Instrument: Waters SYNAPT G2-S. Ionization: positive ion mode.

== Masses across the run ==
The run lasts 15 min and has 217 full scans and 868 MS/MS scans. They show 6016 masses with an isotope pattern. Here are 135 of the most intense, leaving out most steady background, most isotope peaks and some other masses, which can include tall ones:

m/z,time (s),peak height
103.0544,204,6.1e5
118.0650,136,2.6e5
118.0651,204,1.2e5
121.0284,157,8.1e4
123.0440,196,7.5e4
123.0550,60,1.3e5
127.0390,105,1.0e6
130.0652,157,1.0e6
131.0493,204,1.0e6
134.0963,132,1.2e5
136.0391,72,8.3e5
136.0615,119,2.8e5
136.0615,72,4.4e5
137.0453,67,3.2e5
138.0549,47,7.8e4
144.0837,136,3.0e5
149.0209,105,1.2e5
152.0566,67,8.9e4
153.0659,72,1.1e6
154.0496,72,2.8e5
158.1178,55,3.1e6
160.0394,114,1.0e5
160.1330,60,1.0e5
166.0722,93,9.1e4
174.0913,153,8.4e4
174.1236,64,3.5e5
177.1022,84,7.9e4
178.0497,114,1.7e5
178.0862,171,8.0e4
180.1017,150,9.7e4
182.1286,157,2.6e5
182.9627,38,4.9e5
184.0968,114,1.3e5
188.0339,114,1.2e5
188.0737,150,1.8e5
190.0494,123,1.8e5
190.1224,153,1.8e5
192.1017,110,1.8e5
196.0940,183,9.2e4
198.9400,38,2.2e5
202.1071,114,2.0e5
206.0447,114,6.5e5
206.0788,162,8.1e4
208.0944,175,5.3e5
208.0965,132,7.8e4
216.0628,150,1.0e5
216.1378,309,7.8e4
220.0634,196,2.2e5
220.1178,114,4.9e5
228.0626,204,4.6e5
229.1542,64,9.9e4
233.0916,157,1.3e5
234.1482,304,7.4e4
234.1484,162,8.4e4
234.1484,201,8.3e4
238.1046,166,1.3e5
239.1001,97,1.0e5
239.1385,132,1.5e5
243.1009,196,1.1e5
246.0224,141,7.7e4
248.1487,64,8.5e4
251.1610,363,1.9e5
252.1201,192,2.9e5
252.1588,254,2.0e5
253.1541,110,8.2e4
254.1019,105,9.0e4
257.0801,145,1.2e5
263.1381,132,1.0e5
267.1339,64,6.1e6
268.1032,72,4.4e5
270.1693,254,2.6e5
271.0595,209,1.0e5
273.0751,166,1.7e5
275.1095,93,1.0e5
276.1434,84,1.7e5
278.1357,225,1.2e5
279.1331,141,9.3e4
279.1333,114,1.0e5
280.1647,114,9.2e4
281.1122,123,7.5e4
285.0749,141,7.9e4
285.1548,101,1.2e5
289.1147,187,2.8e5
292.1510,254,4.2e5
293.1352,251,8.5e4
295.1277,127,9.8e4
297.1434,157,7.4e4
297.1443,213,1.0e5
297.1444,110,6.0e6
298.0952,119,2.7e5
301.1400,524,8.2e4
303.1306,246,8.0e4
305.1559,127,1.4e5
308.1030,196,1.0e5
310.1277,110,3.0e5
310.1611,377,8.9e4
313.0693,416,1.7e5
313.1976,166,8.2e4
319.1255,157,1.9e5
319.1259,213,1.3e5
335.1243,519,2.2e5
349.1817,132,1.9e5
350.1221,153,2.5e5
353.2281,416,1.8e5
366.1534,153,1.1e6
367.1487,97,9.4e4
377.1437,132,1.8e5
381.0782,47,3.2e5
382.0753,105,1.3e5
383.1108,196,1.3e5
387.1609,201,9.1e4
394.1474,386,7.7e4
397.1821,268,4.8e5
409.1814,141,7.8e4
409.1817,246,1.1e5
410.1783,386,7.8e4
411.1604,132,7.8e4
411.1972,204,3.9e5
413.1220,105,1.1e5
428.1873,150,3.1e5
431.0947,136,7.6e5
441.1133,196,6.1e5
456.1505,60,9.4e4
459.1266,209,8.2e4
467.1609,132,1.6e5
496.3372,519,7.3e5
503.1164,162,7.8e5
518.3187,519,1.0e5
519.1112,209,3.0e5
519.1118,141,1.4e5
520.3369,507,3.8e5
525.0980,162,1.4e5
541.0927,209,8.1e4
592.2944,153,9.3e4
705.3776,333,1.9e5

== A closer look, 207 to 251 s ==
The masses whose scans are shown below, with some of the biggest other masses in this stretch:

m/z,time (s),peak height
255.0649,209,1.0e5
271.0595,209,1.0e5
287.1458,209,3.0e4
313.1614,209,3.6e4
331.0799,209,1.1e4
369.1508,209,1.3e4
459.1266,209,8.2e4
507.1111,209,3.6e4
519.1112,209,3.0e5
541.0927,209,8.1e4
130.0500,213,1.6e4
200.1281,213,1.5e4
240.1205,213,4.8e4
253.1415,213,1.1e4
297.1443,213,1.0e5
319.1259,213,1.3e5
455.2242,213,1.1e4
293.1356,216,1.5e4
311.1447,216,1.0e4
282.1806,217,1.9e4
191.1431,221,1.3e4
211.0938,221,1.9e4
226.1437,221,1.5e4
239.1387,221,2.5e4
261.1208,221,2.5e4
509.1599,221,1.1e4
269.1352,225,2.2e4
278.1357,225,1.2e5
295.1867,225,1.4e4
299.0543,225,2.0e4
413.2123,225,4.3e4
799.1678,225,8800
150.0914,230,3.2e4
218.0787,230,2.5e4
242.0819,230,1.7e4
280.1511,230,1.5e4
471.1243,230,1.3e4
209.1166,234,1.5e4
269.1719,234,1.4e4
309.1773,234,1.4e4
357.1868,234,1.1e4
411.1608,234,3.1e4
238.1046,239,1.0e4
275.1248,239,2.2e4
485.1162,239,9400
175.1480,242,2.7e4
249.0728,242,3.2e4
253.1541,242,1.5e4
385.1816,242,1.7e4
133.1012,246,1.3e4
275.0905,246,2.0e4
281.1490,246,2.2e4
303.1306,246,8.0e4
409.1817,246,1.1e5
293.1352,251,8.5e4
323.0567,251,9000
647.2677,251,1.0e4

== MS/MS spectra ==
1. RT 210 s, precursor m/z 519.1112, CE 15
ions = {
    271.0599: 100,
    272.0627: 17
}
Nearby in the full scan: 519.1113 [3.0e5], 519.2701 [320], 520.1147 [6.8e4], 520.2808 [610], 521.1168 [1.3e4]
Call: C24H22O13, seen as [M+H]+. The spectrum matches Malonylgenistin, O=C(O)CC(=O)OCC1OC(Oc2cc(O)c3c(=O)c(-c4ccc(O)cc4)coc3c2)C(O)C(O)C1O (MSI level 2). Regioisomers cannot be ruled out by MS2.
Peak assignments: 271.0599 C15H11O5+

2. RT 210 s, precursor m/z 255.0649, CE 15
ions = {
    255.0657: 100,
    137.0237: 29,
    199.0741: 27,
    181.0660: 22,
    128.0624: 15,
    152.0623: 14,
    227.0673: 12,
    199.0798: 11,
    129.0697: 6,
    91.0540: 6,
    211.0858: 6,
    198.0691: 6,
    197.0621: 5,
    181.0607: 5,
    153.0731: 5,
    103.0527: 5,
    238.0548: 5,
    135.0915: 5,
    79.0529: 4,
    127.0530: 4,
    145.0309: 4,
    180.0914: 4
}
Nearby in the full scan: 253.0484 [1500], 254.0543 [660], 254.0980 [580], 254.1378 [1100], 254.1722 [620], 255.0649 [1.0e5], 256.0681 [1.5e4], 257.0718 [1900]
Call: Composition C15H11O4+; not identified further.

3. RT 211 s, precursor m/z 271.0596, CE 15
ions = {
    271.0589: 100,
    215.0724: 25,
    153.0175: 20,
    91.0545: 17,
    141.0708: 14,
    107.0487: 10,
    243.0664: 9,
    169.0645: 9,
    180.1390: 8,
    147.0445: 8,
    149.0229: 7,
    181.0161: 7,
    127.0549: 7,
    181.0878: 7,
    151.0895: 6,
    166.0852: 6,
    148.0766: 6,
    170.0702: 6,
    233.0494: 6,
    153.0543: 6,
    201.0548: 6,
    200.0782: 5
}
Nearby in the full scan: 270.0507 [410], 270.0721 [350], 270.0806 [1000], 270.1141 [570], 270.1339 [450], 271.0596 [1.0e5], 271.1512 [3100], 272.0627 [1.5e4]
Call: Appears at about the same time as scan 1, which has this ion among its fragments, so it may be a piece broken off in the ion source. From this scan alone: Composition C15H11O5+; not identified further.

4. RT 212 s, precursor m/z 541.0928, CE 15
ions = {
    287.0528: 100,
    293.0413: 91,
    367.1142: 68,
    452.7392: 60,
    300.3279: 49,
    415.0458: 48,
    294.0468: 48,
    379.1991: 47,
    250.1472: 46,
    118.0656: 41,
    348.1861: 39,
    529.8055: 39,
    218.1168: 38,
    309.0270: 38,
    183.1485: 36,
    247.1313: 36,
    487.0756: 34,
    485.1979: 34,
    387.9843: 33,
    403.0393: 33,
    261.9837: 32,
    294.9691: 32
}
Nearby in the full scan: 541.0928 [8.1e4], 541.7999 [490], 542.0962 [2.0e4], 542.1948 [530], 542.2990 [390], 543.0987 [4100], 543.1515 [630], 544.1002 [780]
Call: Appears at about the same time as scan 1, and the two masses fit one molecule, C24H22O13, as [M+H]+ there and [M+Na]+ here. Without that clue: Small ions: 118.0656 C8H8N+.

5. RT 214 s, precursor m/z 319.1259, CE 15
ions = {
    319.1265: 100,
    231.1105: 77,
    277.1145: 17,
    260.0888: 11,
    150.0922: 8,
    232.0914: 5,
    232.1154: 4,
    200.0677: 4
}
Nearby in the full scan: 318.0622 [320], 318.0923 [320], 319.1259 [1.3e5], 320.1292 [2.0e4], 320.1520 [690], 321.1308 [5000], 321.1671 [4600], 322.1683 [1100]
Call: C14H20N2NaO5+; most likely C14H20N2O5 as [M+Na]+. No structure assigned. Likely class: Carboxylic acids and derivatives. This ion alone may not settle the call.
Peak assignments: 319.1265 C14H20N2NaO5+ (precursor); 277.1145 C12H18N2NaO4+; 260.0888 C12H15NNaO4+; 231.1105 C11H16N2NaO2+; 200.0677 C10H11NNaO2+; 150.0922 C9H12NO+

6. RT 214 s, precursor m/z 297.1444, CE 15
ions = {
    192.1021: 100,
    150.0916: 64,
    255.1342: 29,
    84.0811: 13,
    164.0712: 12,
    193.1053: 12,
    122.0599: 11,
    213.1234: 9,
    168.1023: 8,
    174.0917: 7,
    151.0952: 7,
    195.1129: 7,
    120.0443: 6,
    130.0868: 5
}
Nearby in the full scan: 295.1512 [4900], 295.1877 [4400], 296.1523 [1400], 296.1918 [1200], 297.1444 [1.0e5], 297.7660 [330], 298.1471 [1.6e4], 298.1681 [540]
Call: Elutes with scan 5, and together they fit one molecule, C14H20N2O5, as [M+Na]+ there and [M+H]+ here. The ion is then C14H21N2O5+.
Peak assignments: 255.1342 C12H19N2O4+; 213.1234 C10H17N2O3+; 195.1129 C10H15N2O2+; 192.1021 C11H14NO2+; 174.0917 C11H12NO+; 168.1023 C9H14NO2+; 164.0712 C9H10NO2+; 150.0916 C9H12NO+; 130.0868 C6H12NO2+; 122.0599 C7H8NO+; 120.0443 C7H6NO+; 84.0811 C5H10N+

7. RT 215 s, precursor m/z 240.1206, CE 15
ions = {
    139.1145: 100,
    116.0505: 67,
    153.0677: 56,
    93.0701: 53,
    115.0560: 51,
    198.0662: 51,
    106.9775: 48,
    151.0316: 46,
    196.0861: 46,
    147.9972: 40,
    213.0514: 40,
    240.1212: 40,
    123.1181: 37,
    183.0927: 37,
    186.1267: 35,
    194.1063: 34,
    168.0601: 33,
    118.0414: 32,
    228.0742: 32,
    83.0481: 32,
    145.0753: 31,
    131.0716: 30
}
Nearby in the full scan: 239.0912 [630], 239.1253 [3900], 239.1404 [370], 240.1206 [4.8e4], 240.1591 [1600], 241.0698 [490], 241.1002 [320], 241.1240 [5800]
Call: Small ions: 145.0753 C9H9N2+.

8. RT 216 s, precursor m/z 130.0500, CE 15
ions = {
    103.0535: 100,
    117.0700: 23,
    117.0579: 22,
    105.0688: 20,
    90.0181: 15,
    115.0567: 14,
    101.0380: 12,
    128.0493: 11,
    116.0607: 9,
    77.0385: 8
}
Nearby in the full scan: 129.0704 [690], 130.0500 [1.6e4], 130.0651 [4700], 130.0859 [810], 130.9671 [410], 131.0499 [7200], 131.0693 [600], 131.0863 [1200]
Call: Small ions: 77.0385 C6H5+.

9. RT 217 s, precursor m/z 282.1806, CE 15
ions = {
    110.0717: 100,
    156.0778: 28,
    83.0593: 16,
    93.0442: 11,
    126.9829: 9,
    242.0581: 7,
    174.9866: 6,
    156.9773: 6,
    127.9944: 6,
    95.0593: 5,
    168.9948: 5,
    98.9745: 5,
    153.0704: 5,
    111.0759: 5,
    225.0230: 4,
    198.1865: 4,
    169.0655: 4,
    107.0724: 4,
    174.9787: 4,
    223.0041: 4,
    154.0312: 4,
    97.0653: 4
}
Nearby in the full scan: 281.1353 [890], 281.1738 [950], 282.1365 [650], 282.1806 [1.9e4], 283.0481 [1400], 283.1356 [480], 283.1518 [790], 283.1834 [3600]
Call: [M+H]+ of C14H23N3O3; a weak lead is 3-(1H-imidazol-5-yl)-2-(octanoylamino)propanoic acid, CCCCCCCC(=O)NC(Cc1cnc[nH]1)C(=O)O or something close to it.
Chance of each structure for C14H23N3O3 [M+H]+: 3-(1H-imidazol-5-yl)-2-(octanoylamino)propanoic acid, CCCCCCCC(=O)NC(Cc1cnc[nH]1)C(=O)O (15%); His-C8:0, CCCCCCCC(=O)NC(Cc1ncc[nH]1)C(=O)O (7%); none of these (78%)
Peak assignments: 153.0704 C12H9+; 110.0717 C5H8N3+; 97.0653 C6H9O+; 95.0593 C5H7N2+; 93.0442 C5H5N2+; 83.0593 C4H7N2+

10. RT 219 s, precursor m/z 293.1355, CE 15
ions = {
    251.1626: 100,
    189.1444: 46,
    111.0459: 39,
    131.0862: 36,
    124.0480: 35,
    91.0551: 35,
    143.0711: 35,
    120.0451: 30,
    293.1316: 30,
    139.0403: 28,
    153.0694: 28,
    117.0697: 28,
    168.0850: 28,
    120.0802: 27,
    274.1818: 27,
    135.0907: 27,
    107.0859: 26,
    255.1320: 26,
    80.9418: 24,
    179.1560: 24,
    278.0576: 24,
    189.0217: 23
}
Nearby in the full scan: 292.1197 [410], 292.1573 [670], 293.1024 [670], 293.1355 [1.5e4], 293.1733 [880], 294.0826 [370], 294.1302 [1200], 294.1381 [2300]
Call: Small ions: 143.0711 C7H11O3+, 135.0907 C8H11N2+, 131.0862 C10H11+, 120.0802 C8H10N+, 117.0697 C9H9+, 107.0859 C8H11+, 91.0551 C7H7+.

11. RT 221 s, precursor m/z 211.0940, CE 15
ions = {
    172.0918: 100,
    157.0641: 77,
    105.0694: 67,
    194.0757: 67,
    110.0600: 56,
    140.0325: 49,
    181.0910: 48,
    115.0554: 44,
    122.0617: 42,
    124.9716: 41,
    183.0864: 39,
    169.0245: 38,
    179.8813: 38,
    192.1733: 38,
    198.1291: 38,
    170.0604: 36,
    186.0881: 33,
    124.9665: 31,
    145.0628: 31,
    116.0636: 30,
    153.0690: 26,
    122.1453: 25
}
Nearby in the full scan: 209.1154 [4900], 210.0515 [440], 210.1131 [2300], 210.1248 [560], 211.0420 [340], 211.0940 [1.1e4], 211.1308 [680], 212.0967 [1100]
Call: Mass differences fit 3 H2O to 157.0641.

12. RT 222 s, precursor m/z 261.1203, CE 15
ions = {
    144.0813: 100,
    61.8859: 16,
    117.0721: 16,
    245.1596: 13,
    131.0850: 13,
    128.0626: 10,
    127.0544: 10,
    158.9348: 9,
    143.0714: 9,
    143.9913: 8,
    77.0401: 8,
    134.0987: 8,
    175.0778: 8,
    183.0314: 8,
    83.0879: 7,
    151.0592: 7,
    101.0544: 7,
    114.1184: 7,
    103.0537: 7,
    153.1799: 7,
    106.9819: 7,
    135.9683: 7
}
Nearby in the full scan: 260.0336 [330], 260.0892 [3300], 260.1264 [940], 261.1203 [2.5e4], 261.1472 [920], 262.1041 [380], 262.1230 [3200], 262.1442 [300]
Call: C12H18N2NaO3+; most likely C12H18N2O3 as [M+Na]+. No structure assigned. This ion alone may not settle the call.
Peak assignments: 144.0813 C10H10N+; 131.0850 C10H11+; 128.0626 C10H8+•; 127.0544 C10H7+; 103.0537 C8H7+

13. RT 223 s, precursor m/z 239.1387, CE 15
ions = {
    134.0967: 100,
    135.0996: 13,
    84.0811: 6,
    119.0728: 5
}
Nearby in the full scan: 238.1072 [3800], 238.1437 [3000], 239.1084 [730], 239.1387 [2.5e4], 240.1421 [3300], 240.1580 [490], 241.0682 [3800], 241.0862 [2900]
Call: C12H19N2O3+; most likely C12H18N2O3 as [M+H]+. No structure assigned.
Chance of each structure for C12H18N2O3 [M+H]+: CC(=O)NC(CCCCn1cccc1)C(=O)O (in silico) (21%); none of these (79%)
Peak assignments: 134.0967 C9H12N+; 84.0811 C5H10N+

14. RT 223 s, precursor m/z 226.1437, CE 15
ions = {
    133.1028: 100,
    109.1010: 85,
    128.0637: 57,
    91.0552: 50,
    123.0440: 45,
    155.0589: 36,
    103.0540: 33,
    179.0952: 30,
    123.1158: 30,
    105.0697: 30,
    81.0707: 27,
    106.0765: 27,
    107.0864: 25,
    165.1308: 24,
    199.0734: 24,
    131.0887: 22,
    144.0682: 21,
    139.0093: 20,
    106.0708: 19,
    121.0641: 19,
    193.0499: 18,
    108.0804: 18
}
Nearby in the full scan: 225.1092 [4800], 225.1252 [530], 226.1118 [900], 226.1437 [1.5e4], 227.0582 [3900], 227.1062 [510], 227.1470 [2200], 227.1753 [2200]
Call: Tentative composition C12H20NO3+.

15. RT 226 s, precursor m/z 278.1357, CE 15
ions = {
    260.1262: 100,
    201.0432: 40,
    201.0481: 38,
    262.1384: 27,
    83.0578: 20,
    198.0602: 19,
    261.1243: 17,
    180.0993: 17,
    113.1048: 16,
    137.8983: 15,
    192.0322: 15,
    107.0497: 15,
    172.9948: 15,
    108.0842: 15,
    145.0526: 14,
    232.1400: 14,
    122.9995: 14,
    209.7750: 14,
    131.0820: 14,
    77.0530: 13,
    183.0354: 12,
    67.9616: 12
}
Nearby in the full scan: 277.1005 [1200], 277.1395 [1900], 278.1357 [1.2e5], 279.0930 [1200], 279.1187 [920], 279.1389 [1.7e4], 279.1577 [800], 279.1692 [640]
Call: Mass differences fit H2O to 260.1262. Small ions: 107.0497 C7H7O+.

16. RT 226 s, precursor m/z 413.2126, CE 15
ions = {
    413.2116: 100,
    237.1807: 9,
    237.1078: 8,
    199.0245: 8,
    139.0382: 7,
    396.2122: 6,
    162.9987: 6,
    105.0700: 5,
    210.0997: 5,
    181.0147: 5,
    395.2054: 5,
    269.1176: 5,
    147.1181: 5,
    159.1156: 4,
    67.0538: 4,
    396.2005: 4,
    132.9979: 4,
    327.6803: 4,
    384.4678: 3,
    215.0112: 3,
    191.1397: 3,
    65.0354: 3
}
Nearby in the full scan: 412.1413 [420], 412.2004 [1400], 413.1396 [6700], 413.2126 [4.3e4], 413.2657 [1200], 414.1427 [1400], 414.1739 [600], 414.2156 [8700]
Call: Mass differences fit C6H8O6 to 237.1807. Small ions: 105.0700 C8H9+, 67.0538 C5H7+. Candidate ion formulas, none certain: C17H37N2O5S2+, score 0.14.

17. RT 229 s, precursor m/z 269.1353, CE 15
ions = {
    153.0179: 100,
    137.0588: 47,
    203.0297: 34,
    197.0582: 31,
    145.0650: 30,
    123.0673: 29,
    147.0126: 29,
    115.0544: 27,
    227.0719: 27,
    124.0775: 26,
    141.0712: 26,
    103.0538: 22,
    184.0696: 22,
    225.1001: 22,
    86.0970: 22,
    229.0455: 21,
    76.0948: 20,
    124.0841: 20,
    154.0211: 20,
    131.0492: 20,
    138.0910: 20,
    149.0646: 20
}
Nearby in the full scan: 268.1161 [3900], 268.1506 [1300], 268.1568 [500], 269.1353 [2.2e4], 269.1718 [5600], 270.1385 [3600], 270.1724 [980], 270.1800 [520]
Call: Small ions: 115.0544 C9H7+, 103.0538 C8H7+.

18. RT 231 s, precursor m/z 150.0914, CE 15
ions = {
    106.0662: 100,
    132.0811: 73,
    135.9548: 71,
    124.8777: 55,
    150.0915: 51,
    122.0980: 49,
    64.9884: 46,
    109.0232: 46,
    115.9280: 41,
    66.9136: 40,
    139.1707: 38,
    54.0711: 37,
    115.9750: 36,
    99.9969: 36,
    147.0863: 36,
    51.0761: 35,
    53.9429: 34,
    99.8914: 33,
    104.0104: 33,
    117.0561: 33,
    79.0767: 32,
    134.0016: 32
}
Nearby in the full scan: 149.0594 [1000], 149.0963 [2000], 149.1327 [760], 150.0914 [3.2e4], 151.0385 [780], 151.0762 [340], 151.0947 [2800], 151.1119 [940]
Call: Tentative composition C9H12NO+. Some main peaks are unassigned, so the spectrum may be mixed.

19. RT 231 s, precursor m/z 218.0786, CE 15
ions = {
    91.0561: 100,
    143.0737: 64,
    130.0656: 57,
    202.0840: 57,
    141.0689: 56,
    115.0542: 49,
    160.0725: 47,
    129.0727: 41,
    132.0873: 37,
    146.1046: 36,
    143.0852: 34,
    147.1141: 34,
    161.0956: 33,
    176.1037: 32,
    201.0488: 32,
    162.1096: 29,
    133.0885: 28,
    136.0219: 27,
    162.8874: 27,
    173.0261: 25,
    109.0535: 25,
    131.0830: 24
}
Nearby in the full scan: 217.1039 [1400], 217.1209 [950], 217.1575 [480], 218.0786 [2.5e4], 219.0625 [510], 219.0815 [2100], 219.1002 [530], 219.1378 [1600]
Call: No annotation.

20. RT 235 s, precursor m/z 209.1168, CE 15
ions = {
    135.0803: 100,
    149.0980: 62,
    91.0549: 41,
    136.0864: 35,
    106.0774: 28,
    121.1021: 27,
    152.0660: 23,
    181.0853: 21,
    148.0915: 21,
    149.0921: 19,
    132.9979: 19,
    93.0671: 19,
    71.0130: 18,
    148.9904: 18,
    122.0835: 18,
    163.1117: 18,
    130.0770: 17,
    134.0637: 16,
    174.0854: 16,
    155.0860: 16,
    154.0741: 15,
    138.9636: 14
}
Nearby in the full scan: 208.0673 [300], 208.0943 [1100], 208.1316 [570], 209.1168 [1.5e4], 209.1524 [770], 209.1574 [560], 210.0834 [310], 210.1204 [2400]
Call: Composition C12H17O3+; not identified further. Some main peaks are unassigned, so the spectrum may be mixed.

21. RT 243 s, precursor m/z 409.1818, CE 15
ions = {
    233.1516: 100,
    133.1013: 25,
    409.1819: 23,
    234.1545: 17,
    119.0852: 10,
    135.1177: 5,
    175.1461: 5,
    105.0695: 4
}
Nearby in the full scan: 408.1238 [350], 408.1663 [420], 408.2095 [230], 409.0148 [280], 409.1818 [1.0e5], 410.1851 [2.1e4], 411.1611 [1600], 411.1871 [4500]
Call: C19H30NaO8+; most likely C19H30O8 as [M+Na]+. No structure assigned.
Peak assignments: 409.1819 C19H30NaO8+ (precursor); 233.1516 C13H22NaO2+; 135.1177 C10H15+; 133.1013 C10H13+; 119.0852 C9H11+; 105.0695 C8H9+

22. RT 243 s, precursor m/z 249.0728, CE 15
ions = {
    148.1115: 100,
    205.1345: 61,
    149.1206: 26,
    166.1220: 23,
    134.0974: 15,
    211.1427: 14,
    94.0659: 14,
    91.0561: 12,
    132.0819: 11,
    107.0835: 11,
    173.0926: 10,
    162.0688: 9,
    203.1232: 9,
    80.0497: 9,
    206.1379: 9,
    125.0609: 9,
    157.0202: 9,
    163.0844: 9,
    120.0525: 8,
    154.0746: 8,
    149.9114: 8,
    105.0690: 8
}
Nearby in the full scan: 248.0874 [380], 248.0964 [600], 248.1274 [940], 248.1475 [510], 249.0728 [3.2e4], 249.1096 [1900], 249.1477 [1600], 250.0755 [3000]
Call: Small ions: 105.0690 C8H9+.

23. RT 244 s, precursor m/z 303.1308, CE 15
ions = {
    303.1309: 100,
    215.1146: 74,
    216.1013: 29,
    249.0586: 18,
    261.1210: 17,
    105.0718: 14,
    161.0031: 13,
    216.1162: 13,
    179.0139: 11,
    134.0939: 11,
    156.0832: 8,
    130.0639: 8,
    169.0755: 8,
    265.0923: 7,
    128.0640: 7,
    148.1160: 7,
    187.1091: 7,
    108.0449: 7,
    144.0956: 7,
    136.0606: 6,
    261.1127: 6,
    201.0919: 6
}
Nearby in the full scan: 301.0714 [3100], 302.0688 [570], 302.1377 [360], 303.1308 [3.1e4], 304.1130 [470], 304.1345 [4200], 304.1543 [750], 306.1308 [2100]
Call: Mass differences fit C2H2O to 261.1210. Small ions: 108.0449 C6H6NO+.

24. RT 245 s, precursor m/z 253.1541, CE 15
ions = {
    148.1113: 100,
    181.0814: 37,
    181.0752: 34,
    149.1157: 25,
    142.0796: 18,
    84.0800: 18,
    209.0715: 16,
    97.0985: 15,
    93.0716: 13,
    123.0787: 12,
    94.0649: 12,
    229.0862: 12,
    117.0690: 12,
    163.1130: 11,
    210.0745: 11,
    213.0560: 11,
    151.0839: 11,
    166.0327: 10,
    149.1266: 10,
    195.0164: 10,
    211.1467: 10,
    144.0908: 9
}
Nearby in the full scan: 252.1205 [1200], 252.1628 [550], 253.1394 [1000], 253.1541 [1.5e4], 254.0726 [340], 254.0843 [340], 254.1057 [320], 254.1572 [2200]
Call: Small ions: 148.1113 C10H14N+, 117.0690 C9H9+, 94.0649 C6H8N+, 84.0800 C5H10N+.

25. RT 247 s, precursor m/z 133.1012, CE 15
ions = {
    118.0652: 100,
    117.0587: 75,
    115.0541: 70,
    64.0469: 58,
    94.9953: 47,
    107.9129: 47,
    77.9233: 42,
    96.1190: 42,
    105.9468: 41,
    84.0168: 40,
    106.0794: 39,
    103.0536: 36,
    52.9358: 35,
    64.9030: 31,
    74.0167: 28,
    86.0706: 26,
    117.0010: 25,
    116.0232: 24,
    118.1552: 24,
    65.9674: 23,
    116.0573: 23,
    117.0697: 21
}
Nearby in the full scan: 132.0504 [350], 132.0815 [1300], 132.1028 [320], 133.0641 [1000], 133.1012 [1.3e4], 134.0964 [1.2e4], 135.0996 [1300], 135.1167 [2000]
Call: Appears at about the same time as scan 21, which has this ion among its fragments, so it may be a piece formed before the scan. From this scan alone: Composition C10H13+; not identified further. Possibly formed in the source. Some main peaks are unassigned, so the spectrum may be mixed.

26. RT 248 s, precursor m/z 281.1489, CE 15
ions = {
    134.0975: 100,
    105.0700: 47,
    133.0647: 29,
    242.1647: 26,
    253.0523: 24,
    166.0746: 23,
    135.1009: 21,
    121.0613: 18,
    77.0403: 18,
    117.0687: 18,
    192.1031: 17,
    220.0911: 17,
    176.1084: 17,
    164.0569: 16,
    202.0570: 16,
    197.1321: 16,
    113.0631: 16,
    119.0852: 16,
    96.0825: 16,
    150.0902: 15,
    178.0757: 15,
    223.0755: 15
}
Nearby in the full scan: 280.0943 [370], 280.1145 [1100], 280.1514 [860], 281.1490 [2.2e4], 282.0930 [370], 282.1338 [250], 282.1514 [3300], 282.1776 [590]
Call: Small ions: 119.0852 C9H11+, 105.0700 C8H9+.

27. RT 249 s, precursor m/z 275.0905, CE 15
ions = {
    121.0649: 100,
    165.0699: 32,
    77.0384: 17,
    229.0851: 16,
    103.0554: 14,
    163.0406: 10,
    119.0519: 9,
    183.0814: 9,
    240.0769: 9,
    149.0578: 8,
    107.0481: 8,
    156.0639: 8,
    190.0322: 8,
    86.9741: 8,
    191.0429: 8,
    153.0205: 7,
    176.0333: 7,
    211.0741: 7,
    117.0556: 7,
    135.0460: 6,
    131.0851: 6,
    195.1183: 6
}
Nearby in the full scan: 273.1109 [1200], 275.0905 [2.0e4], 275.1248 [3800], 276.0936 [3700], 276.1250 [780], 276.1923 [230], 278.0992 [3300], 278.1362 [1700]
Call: Composition C15H15O5+; not identified further.
Chance of each structure for C15H14O5 [M+H]+: 5'-Hydroxy-O-desmethylangolensin, CC(C(=O)c1cc(O)c(O)cc1O)c1ccc(O)cc1 (6%); 3'-Hydroxy-O-desmethylangolensin, CC(C(=O)c1ccc(O)c(O)c1O)c1ccc(O)cc1 (5%); 6'-Hydroxy-O-desmethylangolensin, CC(C(=O)c1c(O)cc(O)cc1O)c1ccc(O)cc1 (3%); none of these (86%)
Peak assignments: 229.0851 C14H13O3+; 211.0741 C14H11O2+; 183.0814 C13H11O+; 165.0699 C13H9+; 131.0851 C10H11+; 121.0649 C8H9O+; 107.0481 C7H7O+; 77.0384 C6H5+

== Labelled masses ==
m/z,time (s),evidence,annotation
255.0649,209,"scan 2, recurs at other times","probably C15H11O4+ (perhaps background, or a peak's tail)"
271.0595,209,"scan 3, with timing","C15H11O5+, probably an in-source fragment of the molecule that gives 519.1112 (putatively Malonylgenistin or an isomer)"
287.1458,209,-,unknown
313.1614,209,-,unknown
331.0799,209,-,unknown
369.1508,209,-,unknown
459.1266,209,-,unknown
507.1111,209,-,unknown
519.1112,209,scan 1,"putatively Malonylgenistin or an isomer, C24H22O13 [M+H]+"
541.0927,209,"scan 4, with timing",probably [M+Na]+ of the molecule that gives 519.1112 (putatively Malonylgenistin or an isomer)
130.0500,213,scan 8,unknown
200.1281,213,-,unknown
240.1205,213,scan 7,unknown
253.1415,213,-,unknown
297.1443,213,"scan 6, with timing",probably [M+H]+ of the molecule that gives 319.1259 (C14H20N2O5)
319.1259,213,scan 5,probably C14H20N2O5 [M+Na]+
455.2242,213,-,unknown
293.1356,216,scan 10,unknown
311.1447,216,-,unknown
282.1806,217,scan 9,"tentatively 3-(1H-imidazol-5-yl)-2-(octanoylamino)propanoic acid or an isomer, C14H23N3O3 [M+H]+"
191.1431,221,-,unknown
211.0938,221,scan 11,unknown
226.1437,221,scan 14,tentatively C12H20NO3+
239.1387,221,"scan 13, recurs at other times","probably C12H18N2O3 [M+H]+ (perhaps background, or a peak's tail)"
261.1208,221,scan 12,probably C12H18N2O3 [M+Na]+
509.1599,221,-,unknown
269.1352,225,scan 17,unknown
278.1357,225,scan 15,unknown
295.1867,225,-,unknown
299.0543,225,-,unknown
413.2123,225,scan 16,unknown
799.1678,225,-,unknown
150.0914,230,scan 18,tentatively C9H12NO+ (the spectrum may be mixed)
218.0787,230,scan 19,unknown
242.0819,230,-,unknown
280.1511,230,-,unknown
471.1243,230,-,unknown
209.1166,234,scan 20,probably C12H17O3+ (the spectrum may be mixed)
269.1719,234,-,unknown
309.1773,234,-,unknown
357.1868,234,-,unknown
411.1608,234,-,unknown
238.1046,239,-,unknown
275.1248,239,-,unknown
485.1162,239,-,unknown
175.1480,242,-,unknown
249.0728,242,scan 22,unknown
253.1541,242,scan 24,unknown
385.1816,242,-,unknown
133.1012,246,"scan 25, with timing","C10H13+, probably an in-source fragment of the molecule that gives 409.1817 (C19H30O8)"
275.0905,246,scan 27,C15H15O5+
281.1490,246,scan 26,unknown
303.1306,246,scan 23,unknown
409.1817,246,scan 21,probably C19H30O8 [M+Na]+
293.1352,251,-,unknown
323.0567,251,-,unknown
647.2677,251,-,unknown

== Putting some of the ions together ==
- At 209 s, 3 masses probably come from one molecule, putatively Malonylgenistin or an isomer (C24H22O13): 519.1112 [M+H]+, 541.0927 [M+Na]+ and 271.0595 fragment.
- At 213 s, 2 masses probably come from one molecule, C14H20N2O5: 319.1259 [M+Na]+ and 297.1443 [M+H]+.
- At 246 s, 2 masses probably come from one molecule, C19H30O8: 409.1817 [M+Na]+ and 133.1012 fragment.